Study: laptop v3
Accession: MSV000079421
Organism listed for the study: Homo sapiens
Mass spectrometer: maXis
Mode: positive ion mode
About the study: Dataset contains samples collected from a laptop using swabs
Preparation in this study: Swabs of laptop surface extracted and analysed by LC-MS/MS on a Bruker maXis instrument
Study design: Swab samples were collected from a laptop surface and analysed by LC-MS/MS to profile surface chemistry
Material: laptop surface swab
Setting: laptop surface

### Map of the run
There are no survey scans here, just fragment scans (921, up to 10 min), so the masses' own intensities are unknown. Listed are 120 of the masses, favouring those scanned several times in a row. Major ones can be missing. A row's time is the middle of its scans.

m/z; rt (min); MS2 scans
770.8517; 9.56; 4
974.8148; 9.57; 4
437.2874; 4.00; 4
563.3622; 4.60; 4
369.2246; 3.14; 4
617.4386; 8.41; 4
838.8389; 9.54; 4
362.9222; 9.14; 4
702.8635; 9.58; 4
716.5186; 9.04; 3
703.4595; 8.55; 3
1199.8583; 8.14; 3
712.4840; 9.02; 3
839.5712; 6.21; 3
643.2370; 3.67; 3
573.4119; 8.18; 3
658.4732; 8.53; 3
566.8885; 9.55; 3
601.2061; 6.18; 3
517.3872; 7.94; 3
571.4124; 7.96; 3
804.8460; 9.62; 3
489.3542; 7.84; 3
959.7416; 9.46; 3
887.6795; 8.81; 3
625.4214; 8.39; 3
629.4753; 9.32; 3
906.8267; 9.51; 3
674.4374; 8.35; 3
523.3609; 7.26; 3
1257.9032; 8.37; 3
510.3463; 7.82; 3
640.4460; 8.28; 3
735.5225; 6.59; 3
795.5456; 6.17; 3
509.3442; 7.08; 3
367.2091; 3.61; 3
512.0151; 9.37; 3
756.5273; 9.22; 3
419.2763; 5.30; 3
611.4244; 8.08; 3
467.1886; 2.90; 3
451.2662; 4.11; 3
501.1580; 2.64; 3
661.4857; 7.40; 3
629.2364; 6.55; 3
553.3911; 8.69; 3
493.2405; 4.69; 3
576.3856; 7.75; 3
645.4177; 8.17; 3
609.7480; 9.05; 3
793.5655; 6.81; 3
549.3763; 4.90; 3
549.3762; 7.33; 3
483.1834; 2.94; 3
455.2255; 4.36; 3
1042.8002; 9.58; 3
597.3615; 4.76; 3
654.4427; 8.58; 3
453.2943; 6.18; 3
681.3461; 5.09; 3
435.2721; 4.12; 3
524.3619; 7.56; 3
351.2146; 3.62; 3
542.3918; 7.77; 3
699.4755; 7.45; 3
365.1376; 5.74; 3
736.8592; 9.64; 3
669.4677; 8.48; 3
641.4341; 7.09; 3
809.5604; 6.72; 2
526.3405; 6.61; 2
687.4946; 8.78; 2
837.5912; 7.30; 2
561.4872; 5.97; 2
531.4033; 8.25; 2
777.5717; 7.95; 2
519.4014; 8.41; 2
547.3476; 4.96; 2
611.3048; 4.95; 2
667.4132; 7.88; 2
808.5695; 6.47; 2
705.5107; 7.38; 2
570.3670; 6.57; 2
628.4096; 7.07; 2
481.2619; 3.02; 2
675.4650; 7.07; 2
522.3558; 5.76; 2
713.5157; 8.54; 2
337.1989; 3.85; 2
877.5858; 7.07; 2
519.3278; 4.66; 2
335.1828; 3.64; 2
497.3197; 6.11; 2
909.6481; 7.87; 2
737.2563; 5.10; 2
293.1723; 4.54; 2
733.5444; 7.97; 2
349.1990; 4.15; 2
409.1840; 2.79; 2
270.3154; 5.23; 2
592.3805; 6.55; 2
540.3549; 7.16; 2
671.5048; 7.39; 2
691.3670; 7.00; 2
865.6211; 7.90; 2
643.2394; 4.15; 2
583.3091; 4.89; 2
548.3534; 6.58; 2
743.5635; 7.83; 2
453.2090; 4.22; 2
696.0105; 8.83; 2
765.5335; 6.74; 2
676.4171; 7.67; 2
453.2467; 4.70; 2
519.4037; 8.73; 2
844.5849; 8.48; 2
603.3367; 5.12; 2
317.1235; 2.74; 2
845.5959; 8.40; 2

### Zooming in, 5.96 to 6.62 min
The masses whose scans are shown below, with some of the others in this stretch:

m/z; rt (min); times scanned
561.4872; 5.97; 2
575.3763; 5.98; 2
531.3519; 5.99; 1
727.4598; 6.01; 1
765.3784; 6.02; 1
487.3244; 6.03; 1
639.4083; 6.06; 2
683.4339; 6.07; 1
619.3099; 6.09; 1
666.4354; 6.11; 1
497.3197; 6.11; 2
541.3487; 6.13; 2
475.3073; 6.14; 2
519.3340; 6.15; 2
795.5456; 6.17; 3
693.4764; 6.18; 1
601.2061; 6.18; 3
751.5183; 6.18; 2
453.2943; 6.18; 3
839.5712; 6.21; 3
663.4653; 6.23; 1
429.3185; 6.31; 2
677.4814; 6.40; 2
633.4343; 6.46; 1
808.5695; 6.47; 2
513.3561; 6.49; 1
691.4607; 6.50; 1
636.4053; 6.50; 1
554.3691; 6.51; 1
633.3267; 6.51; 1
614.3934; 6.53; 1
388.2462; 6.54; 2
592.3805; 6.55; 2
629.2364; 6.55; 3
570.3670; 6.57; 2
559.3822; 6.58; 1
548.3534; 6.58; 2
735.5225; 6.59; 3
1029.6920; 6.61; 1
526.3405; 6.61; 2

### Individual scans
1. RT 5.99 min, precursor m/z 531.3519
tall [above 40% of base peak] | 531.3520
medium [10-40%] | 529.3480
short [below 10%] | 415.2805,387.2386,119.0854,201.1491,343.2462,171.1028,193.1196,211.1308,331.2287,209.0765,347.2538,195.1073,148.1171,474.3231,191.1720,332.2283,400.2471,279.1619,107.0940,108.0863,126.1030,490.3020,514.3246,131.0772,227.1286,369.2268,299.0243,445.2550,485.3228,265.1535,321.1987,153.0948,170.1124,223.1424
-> Precursor loses NH3 to 514.3246. Fragments with one fitting formula: 119.0854 C9H11+. No formula scored well. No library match.

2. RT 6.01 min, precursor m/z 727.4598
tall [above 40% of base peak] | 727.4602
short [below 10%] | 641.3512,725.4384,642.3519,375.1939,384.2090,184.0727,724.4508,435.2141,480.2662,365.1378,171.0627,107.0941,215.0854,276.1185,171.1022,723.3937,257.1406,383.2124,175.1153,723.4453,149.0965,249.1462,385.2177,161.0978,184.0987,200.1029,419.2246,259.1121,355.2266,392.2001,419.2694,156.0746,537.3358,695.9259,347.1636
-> Fragments with one fitting formula: 171.1022 C9H15O3+, 149.0965 C10H13O+. No formula scored well. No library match.

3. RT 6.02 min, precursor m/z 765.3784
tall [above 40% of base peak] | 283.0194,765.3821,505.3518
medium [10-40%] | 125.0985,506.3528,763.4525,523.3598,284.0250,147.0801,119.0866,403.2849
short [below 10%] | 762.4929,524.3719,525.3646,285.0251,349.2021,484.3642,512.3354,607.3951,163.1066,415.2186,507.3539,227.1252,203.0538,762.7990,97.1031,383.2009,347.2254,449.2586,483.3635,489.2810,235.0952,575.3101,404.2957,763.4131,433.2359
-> Likely the lipid PI 25:1;O2 (C34H63O15P, [M+Na]+). This scan alone may not settle the call.
Peak formulas, by exact mass:
147.0801 C10H11O+
227.1252 C10H20NaO4+
349.2021 C20H29O5+
383.2009 C27H27O2+
403.2849 C25H39O4+
433.2359 C21H38O7P+
483.3635 C26H52NaO6+
575.3101 C32H48O7P+
765.3821 precursor

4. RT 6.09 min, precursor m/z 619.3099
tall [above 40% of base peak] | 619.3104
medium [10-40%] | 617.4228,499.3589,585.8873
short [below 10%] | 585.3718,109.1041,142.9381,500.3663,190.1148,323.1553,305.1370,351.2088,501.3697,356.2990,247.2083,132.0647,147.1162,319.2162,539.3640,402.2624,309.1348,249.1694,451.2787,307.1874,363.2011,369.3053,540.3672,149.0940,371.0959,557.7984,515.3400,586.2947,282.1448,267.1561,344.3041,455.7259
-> Fragments with one fitting formula: 147.1162 C11H15+, 132.0647 C5H10NO3+. No formula scored well. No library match.

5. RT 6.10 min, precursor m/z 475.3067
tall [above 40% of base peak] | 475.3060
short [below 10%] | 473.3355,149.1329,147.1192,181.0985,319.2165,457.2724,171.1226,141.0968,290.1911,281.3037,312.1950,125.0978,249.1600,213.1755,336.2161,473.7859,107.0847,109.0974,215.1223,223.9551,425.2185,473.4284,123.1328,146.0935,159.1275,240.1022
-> Tentative composition C28H43O6+. This scan alone may not settle the call.

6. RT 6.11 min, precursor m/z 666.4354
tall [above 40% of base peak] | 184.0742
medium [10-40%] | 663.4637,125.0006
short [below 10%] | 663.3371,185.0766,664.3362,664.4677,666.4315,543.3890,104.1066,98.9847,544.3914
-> Likely the lipid PC 25:1;O2 (C33H64NO10P, [M+H]+).
Peak formulas, by exact mass:
125.0006 C2H6O4P+
184.0742 C5H15NO4P+
666.4315 precursor

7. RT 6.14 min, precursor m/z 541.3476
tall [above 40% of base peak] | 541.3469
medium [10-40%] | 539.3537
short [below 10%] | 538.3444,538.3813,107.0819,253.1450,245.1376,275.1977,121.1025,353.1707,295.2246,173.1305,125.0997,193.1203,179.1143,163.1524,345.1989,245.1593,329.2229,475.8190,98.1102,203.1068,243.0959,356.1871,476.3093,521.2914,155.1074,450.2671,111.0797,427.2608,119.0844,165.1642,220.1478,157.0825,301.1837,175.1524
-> Fragments with one fitting formula: 165.1642 C12H21+, 155.1074 C9H15O2+. No formula scored well. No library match.

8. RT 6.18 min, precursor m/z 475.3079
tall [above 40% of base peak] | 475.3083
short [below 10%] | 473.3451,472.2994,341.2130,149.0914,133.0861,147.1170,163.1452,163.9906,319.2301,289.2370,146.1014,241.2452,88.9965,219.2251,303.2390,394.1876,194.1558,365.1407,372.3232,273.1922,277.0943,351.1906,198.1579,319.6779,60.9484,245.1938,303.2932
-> Fragments with one fitting formula: 149.0914 C5H13N2O3+, 147.1170 C11H15+, 133.0861 C6H13O3+. No formula scored well. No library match.

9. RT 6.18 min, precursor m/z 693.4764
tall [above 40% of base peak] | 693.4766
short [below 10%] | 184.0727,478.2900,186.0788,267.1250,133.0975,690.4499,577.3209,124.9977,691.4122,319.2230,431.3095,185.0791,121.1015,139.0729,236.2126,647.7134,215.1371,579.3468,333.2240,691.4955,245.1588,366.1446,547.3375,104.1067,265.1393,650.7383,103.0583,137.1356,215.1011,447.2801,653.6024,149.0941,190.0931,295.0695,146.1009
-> Fragments with one fitting formula: 121.1015 C9H13+, 104.1067 C5H14NO+. No formula scored well. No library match.

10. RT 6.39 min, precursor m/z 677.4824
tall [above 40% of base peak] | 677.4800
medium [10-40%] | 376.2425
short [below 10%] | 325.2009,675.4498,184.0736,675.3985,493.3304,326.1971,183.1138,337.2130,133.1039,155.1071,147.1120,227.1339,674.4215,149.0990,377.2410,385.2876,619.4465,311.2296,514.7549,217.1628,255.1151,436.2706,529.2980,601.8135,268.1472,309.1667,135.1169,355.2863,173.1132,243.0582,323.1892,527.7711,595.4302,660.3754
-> Fragments with one fitting formula: 155.1071 C9H15O2+, 147.1120 C6H15N2O2+, 135.1169 C10H15+. No formula scored well. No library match.

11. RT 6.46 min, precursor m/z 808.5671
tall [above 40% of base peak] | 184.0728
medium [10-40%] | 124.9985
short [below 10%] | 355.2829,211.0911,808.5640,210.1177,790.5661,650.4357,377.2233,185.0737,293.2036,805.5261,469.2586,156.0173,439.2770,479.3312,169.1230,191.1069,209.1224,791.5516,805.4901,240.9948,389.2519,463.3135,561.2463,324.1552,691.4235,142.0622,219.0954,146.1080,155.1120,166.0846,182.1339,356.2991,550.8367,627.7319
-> C42H83NO11P+; most likely C42H82NO11P as [M+H]+. No structure assigned. Class: Glycerophospholipids.
Peak formulas, by exact mass:
184.0728 C5H15NO4P+
355.2829 C21H39O4+
377.2233 C22H34O3P+
469.2586 C21H42O9P+
650.4357 C33H65NO9P+ (C9H18O2 lost)
808.5640 precursor
Possible structures (probability):
CCCCCCCCCCCCCCCC(=O)OCC(COP(=O)([O-])OCC[N+](C)(C)C)OC(=O)CCCCCCCC1OOC(CCCCCCCC)O1 as [M+H]+ 0.44
CCCCCCCCCCCCCCCC(=O)OCC(COP(=O)(O)OCC[N+](C)(C)C)OC(=O)CCCCCCCC1OOOC1CCCCCCCC as [M]+ 0.06
not listed 0.50

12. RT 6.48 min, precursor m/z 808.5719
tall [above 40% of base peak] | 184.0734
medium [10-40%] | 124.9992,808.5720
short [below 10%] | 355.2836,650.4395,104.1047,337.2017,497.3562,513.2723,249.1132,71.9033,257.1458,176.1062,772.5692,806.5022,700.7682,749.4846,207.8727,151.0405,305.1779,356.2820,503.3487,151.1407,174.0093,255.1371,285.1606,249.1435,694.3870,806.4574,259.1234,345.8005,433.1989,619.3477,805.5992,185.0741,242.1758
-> C42H83NO11P+; most likely C42H82NO11P as [M+H]+. No structure assigned. Class: Glycerophospholipids.
Peak formulas, by exact mass:
124.9992 C2H6O4P+
176.1062 C11H14NO+
184.0734 C5H15NO4P+
249.1132 C14H17O4+
337.2017 C19H29O5+
355.2836 C21H39O4+
650.4395 C33H65NO9P+ (C9H18O2 lost)
808.5720 precursor
Possible structures (probability):
CCCCCCCCCCCCCCCC(=O)OCC(COP(=O)([O-])OCC[N+](C)(C)C)OC(=O)CCCCCCCC1OOC(CCCCCCCC)O1 as [M+H]+ 0.38
CCCCCCCCCCCCCCCC(=O)OCC(COP(=O)(O)OCC[N+](C)(C)C)OC(=O)CCCCCCCC1OOOC1CCCCCCCC as [M]+ 0.07
not listed 0.55

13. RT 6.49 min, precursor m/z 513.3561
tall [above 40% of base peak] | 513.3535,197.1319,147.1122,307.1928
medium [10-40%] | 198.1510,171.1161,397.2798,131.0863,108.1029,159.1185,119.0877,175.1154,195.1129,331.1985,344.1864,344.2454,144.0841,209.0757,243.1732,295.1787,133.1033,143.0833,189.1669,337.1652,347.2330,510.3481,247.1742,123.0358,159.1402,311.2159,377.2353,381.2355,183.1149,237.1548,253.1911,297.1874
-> Tentative composition C32H49O5+. This scan alone may not settle the call. Much of the strong signal is not assigned to this ion.

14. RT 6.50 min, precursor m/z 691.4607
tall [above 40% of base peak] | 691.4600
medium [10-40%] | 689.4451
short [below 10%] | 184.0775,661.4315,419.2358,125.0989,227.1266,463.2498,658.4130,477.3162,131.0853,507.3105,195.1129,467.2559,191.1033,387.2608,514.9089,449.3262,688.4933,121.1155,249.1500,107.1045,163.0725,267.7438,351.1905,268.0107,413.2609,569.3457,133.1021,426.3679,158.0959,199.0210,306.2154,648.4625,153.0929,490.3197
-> Fragments with one fitting formula: 158.0959 C11H12N+, 133.1021 C10H13+, 131.0853 C10H11+. No formula scored well. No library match.

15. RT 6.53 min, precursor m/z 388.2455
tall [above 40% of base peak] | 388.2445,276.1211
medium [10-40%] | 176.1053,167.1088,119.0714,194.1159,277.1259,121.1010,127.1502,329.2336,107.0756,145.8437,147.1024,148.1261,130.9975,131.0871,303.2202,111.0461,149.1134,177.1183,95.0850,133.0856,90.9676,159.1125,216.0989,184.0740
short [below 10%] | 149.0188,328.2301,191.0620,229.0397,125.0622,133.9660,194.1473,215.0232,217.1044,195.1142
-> Fragments with one fitting formula: 147.1024 C7H15O3+, 121.1010 C9H13+, 95.0850 C7H11+. No formula scored well. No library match.

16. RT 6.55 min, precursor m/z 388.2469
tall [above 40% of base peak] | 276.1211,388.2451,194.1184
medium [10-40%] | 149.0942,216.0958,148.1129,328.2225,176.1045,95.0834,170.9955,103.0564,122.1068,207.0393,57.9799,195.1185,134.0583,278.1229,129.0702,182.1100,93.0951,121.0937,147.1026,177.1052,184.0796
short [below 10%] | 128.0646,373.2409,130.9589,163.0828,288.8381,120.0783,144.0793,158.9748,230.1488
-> Fragments with one fitting formula: 148.1129 C10H14N+, 147.1026 C7H15O3+, 129.0702 C10H9+. No formula scored well. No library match.

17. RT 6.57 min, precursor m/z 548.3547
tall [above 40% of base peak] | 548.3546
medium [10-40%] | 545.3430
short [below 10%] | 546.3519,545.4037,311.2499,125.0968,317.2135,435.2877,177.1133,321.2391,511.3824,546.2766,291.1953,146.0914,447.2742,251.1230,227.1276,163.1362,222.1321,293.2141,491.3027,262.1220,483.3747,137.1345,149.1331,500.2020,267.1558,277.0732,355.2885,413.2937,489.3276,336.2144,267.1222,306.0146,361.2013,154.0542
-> Fragments with one fitting formula: 149.1331 C11H17+, 146.0914 C5H12N3O2+, 125.0968 C8H13O+. No formula scored well. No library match.

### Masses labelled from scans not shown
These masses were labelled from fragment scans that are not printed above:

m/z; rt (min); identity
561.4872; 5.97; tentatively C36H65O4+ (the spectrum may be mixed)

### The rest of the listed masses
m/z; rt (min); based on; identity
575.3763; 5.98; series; probably an ethoxylated polymer, one of a series with steps of C2H4O
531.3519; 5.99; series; probably an ethoxylated polymer, one of a series with steps of C2H4O
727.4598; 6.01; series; probably an ethoxylated polymer, one of a series with steps of C2H4O
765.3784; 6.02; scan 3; likely PI 25:1;O2, C34H63O15P [M+Na]+
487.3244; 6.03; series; probably an ethoxylated polymer, one of a series with steps of C2H4O
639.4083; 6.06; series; probably an ethoxylated polymer, one of a series with steps of C2H4O
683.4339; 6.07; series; probably an ethoxylated polymer, one of a series with steps of C2H4O
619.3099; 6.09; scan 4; unassigned
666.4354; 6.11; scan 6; likely PC 25:1;O2, C33H64NO10P [M+H]+
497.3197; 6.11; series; probably an ethoxylated polymer, one of a series with steps of C2H4O
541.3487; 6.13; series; probably an ethoxylated polymer, one of a series with steps of C2H4O
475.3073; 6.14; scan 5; tentatively C28H43O6+, in a PEG-type series, so probably a contaminant
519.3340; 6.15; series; probably an ethoxylated polymer, one of a series with steps of C2H4O
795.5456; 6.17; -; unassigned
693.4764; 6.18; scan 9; unassigned
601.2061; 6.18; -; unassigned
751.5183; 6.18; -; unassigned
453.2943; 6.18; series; probably an ethoxylated polymer, one of a series with steps of C2H4O
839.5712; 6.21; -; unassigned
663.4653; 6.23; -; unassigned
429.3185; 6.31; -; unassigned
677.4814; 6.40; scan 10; unassigned
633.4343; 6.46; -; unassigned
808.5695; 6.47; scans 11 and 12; probably C42H82NO11P [M+H]+
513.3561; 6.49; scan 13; tentatively C32H49O5+ (the spectrum may be mixed)
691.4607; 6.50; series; probably an ethoxylated polymer, one of a series with steps of C2H4O
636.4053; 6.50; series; probably an ethoxylated polymer, one of a series with steps of C2H4O
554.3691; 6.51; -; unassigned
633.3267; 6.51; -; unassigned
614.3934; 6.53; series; probably an ethoxylated polymer, one of a series with steps of C2H4O
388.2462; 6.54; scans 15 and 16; unassigned
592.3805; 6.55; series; probably an ethoxylated polymer, one of a series with steps of C2H4O
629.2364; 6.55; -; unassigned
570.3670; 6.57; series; probably an ethoxylated polymer, one of a series with steps of C2H4O
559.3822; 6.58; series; probably an ethoxylated polymer, one of a series with steps of C2H4O
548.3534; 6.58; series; probably an ethoxylated polymer, one of a series with steps of C2H4O
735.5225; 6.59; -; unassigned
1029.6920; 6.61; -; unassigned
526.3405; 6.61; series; probably an ethoxylated polymer, one of a series with steps of C2H4O